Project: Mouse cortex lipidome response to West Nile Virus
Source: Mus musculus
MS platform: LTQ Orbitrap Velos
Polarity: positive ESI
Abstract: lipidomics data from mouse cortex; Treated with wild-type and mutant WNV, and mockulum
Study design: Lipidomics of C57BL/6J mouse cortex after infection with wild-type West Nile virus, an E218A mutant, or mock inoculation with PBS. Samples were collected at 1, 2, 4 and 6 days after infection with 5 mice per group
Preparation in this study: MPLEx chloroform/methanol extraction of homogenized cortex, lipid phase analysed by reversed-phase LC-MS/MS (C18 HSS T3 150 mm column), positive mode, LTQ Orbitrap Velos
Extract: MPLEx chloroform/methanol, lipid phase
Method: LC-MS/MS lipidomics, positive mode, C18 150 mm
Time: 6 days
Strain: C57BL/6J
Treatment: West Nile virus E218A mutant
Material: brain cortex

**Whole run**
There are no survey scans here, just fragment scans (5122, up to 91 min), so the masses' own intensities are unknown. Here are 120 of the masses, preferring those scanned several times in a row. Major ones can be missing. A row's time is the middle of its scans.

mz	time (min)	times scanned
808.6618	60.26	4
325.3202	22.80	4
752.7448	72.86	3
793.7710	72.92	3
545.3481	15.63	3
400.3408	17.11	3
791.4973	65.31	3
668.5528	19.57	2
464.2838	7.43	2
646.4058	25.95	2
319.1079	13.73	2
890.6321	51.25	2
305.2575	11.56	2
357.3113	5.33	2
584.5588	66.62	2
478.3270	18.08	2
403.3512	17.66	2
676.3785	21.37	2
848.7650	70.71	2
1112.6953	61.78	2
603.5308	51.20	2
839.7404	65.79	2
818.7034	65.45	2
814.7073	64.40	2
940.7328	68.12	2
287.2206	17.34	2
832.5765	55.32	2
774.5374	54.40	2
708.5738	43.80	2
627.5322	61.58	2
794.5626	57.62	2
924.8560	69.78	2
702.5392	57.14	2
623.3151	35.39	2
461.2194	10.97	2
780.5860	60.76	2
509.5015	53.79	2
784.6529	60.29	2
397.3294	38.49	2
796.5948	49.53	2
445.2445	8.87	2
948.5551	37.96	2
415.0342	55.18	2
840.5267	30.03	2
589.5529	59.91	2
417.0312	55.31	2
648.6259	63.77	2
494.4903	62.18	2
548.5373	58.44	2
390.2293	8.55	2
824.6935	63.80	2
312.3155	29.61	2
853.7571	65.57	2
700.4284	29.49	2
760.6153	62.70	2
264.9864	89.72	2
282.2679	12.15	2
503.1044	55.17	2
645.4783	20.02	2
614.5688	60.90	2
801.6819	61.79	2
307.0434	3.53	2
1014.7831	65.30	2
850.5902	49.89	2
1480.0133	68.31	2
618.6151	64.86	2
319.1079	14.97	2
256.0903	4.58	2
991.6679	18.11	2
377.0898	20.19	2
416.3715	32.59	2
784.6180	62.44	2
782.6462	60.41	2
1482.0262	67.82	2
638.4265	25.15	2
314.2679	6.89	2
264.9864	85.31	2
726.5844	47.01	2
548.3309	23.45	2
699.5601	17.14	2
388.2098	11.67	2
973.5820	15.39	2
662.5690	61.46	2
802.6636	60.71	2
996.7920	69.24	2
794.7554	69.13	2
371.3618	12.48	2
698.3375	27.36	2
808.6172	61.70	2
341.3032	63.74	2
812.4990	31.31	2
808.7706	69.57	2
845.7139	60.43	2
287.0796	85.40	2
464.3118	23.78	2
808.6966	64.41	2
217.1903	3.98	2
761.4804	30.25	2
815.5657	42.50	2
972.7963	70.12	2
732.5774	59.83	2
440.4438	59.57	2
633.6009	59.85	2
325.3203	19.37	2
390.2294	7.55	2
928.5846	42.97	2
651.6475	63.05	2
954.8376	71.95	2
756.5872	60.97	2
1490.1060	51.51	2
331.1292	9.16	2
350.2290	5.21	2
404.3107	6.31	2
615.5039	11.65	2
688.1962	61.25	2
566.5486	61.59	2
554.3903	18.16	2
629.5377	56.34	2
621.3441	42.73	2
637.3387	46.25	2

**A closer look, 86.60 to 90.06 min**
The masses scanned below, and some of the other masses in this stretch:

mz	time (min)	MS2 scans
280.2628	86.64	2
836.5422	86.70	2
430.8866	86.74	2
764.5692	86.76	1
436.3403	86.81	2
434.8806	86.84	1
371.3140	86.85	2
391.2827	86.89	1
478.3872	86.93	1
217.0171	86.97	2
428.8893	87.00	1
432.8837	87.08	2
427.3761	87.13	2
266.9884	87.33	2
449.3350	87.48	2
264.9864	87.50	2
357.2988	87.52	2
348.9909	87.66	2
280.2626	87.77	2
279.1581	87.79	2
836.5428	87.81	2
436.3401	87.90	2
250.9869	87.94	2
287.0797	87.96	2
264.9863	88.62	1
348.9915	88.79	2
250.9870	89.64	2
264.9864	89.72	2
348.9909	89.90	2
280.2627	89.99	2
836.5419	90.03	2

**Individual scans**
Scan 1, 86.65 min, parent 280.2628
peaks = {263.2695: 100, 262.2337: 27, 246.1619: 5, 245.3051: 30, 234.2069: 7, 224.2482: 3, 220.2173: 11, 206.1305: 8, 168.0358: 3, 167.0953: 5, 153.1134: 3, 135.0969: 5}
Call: Composition C18H34NO+; not identified further. This scan alone may not settle the call. Much of the strong signal is not assigned to this ion.

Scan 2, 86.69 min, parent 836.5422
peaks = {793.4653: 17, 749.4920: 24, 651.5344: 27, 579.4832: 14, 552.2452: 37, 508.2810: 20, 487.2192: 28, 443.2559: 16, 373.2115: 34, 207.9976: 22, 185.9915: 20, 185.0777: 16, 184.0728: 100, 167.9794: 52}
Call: Tentative composition C46H79NO10P+.
Annotated peaks:
184.0728 C5H15NO4P+
373.2115 C19H34O5P+
508.2810 C27H43NO6P+
552.2452 C28H41O9P+•
651.5344 C43H71O4+

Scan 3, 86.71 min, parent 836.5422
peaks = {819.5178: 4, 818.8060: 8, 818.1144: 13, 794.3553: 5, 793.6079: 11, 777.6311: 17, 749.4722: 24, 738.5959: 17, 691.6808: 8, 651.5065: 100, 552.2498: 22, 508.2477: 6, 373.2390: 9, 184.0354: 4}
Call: A weak lead: PS 40:6, C46H78NO10P, [M+H]+. This scan alone may not settle the call.
Annotated peaks:
651.5065 C38H69NO7+•
749.4722 C42H70O9P+ loss of C4H9NO
819.5178 C46H76O10P+ loss of NH3

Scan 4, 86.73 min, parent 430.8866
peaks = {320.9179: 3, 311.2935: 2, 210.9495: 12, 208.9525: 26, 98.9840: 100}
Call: Likely inorganic or metal-containing ion.

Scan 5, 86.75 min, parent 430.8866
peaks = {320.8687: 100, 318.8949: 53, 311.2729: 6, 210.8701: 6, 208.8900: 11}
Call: Likely inorganic or metal-containing ion. This scan alone may not settle the call.

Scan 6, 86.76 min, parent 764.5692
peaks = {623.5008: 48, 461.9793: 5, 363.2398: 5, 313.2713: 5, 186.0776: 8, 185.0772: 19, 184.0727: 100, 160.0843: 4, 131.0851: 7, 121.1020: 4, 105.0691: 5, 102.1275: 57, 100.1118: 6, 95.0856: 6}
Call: Small ions: 131.0851 C10H11+, 105.0691 C8H9+, 102.1275 C6H16N+, 100.1118 C6H14N+, 95.0856 C7H11+.

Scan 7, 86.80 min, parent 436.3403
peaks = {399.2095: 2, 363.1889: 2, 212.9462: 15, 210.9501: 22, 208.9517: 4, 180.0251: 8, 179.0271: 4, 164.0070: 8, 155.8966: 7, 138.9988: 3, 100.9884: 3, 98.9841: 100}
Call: Tentative composition C26H46NO4+. This scan alone may not settle the call. Much of the strong signal is not assigned to this ion.

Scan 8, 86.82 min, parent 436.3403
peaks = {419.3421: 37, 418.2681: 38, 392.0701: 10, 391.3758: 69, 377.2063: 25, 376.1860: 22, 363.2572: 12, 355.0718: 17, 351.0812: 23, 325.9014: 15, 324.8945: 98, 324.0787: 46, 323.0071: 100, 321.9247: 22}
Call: Tentative composition C26H46NO4+. Much of the strong signal is not assigned to this ion.

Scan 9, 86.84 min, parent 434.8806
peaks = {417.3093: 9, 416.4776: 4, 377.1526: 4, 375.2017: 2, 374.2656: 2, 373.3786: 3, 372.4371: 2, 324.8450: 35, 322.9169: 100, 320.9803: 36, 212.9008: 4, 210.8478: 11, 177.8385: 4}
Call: Likely inorganic or metal-containing ion. This scan alone may not settle the call.

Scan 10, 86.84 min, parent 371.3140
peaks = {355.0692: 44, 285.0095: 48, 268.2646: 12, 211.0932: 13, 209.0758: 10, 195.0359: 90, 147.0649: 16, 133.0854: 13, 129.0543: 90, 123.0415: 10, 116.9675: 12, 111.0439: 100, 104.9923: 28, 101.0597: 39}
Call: C22H43O4+; most likely C22H42O4 as [M+H]+. No structure assigned.

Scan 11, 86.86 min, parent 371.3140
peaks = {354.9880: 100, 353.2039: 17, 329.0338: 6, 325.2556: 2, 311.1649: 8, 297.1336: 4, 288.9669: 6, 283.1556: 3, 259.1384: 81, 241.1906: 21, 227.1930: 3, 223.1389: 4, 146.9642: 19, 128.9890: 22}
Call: Composition C22H43O4+; not identified further. This scan alone may not settle the call. Much of the strong signal is not assigned to this ion.

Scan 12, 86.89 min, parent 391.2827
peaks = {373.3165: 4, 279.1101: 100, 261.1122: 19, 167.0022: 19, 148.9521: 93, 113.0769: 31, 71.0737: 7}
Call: Tentative composition C24H39O4+. This scan alone may not settle the call. Much of the strong signal is not assigned to this ion.

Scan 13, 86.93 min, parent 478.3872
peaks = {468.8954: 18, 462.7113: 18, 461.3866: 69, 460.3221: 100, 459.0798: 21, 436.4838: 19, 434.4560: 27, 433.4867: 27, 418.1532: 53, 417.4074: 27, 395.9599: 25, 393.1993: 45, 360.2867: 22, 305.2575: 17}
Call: Tentative composition C29H52NO4+.

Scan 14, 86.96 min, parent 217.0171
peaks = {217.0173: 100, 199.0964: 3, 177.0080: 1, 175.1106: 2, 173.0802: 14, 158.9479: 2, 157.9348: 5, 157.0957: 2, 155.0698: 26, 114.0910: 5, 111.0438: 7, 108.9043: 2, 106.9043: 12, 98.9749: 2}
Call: Small ions: 111.0438 C6H7O2+.

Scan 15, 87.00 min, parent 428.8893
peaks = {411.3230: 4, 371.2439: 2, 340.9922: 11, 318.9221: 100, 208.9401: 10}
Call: Composition C9H16Cl6O4P+; not identified further. This scan alone may not settle the call.

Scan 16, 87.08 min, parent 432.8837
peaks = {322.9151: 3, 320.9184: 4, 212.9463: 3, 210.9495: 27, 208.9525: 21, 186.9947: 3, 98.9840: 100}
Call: Likely inorganic or metal-containing ion.

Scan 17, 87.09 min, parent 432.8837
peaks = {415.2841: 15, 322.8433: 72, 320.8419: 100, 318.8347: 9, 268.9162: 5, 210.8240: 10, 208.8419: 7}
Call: Likely inorganic or metal-containing ion. This scan alone may not settle the call.

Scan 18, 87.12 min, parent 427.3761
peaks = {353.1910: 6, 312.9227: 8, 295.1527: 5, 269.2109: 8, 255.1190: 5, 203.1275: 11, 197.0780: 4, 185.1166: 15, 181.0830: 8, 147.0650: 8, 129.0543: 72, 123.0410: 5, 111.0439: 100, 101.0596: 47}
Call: C26H51O4+; most likely C26H50O4 as [M+H]+. No structure assigned. Class: Fatty Acyls.
Annotated peaks:
101.0596 C5H9O2+
111.0439 C6H7O2+
129.0543 C6H9O3+
147.0650 C6H11O4+
185.1166 C10H17O3+
203.1275 C10H19O4+
269.2109 C16H29O3+
Ranked candidates for C26H50O4 [M+H]+:
bis(8-methylnonyl) hexanedioate, CC(C)CCCCCCCOC(=O)CCCCC(=O)OCCCCCCCC(C)C 21%
didecyl hexanedioate, CCCCCCCCCCOC(=O)CCCCC(=O)OCCCCCCCCCC 8%
bis(5-methyl-2-propan-2-ylhexyl) hexanedioate, CC(C)CCC(COC(=O)CCCCC(=O)OCC(CCC(C)C)C(C)C)C(C)C 3%
something else 68%

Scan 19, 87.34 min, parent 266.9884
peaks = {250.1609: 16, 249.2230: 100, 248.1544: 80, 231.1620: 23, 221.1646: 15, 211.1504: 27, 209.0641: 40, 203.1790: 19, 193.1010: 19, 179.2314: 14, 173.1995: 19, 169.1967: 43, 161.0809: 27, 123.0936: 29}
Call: Likely inorganic or metal-containing ion. This scan alone may not settle the call.

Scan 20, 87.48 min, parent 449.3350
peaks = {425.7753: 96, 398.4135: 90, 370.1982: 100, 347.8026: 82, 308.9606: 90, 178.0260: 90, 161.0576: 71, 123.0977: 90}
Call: Tentative composition C26H45N2O4+. This scan alone may not settle the call.

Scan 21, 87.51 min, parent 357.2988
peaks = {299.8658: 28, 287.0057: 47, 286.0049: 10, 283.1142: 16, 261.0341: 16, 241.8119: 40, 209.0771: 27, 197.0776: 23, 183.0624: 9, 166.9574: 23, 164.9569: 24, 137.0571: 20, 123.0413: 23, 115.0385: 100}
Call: C21H41O4+; most likely C21H40O4 as [M+H]+. No structure assigned.

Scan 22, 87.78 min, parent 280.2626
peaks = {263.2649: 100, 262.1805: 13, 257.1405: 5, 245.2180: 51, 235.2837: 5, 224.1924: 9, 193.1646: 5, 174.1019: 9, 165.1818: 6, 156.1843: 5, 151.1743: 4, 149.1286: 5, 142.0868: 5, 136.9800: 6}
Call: Composition C18H34NO+; not identified further. This scan alone may not settle the call. Much of the strong signal is not assigned to this ion.

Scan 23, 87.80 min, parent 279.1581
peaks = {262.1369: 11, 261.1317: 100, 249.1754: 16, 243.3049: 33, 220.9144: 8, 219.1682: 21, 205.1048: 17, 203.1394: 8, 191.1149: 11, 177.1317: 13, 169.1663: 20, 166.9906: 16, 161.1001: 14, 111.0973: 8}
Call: Composition C16H23O4+; not identified further. This scan alone may not settle the call. Much of the strong signal is not assigned to this ion.

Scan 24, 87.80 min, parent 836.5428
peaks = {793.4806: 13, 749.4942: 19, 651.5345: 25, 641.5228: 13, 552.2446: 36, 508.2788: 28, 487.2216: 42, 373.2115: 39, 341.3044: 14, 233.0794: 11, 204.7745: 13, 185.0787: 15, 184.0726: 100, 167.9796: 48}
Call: Tentative composition C46H79NO10P+.
Annotated peaks:
184.0726 C5H15NO4P+
233.0794 C13H13O4+
341.3044 C21H41O3+
373.2115 C19H34O5P+
552.2446 C28H41O9P+•
641.5228 C38H74O5P+
651.5345 C43H71O4+

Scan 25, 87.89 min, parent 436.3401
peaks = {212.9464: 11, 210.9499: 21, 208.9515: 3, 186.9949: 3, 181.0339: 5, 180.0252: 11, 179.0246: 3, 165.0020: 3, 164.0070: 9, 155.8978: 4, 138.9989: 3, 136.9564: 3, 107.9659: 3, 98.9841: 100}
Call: Composition C26H46NO4+; not identified further. This scan alone may not settle the call. Much of the strong signal is not assigned to this ion.

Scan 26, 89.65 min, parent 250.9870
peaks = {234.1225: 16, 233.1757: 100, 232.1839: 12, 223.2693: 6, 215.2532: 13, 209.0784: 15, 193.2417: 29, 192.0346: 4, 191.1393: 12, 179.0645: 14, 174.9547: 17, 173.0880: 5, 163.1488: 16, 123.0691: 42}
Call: Likely inorganic or metal-containing ion. This scan alone may not settle the call.

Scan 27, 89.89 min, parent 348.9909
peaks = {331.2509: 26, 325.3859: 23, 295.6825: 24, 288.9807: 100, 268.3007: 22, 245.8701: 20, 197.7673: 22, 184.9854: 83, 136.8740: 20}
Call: Likely inorganic or metal-containing ion.

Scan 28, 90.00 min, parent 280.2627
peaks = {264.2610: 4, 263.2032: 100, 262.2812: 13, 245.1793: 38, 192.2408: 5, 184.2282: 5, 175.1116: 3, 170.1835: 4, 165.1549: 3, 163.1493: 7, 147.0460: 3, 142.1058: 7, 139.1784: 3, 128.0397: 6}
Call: Composition C18H34NO+; not identified further. This scan alone may not settle the call. Much of the strong signal is not assigned to this ion.

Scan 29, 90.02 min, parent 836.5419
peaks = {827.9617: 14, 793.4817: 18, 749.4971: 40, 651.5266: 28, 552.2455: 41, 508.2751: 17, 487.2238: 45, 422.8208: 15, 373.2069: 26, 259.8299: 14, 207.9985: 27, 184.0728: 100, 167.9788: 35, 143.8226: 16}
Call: Tentative composition C46H79NO10P+.

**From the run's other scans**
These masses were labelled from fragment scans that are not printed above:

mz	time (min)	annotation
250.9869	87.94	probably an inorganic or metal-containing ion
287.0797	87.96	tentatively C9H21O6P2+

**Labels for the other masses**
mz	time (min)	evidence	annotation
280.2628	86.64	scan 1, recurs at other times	probably C18H34NO+ (the spectrum may be mixed) (perhaps background, or a peak's tail)
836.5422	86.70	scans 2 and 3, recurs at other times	tentatively PS 40:6, C46H78NO10P [M+H]+ (perhaps background, or a peak's tail)
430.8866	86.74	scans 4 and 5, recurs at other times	probably an inorganic or metal-containing ion (perhaps background, or a peak's tail)
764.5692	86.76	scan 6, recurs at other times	unassigned (perhaps background, or a peak's tail)
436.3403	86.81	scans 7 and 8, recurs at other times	tentatively C26H46NO4+ (the spectrum may be mixed) (perhaps background, or a peak's tail)
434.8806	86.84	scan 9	probably an inorganic or metal-containing ion
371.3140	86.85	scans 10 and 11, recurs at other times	probably C22H42O4 [M+H]+ (perhaps background, or a peak's tail)
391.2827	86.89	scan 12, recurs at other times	tentatively C24H39O4+ (the spectrum may be mixed) (perhaps background, or a peak's tail)
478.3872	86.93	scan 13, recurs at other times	tentatively C29H52NO4+ (perhaps background, or a peak's tail)
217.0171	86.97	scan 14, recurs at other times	unassigned (perhaps background, or a peak's tail)
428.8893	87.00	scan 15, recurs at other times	probably C9H16Cl6O4P+ (perhaps background, or a peak's tail)
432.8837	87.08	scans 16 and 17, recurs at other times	probably an inorganic or metal-containing ion (perhaps background, or a peak's tail)
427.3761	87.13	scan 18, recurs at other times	probably C26H50O4 [M+H]+ (perhaps background, or a peak's tail)
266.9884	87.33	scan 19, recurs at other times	probably an inorganic or metal-containing ion (perhaps background, or a peak's tail)
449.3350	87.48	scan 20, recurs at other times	tentatively C26H45N2O4+ (perhaps background, or a peak's tail)
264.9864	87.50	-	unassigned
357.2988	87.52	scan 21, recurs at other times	probably C21H40O4 [M+H]+ (perhaps background, or a peak's tail)
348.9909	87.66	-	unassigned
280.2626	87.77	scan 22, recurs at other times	probably C18H34NO+ (the spectrum may be mixed) (perhaps background, or a peak's tail)
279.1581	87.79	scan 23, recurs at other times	probably C16H23O4+ (the spectrum may be mixed) (perhaps background, or a peak's tail)
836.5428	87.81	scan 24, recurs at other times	tentatively C46H79NO10P+ (perhaps background, or a peak's tail)
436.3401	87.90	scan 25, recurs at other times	probably C26H46NO4+ (the spectrum may be mixed) (perhaps background, or a peak's tail)
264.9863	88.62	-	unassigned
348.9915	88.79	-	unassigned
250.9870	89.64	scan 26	probably an inorganic or metal-containing ion
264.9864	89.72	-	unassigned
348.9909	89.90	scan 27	probably an inorganic or metal-containing ion
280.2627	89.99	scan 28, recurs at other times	probably C18H34NO+ (the spectrum may be mixed) (perhaps background, or a peak's tail)
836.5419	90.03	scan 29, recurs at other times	tentatively C46H79NO10P+ (perhaps background, or a peak's tail)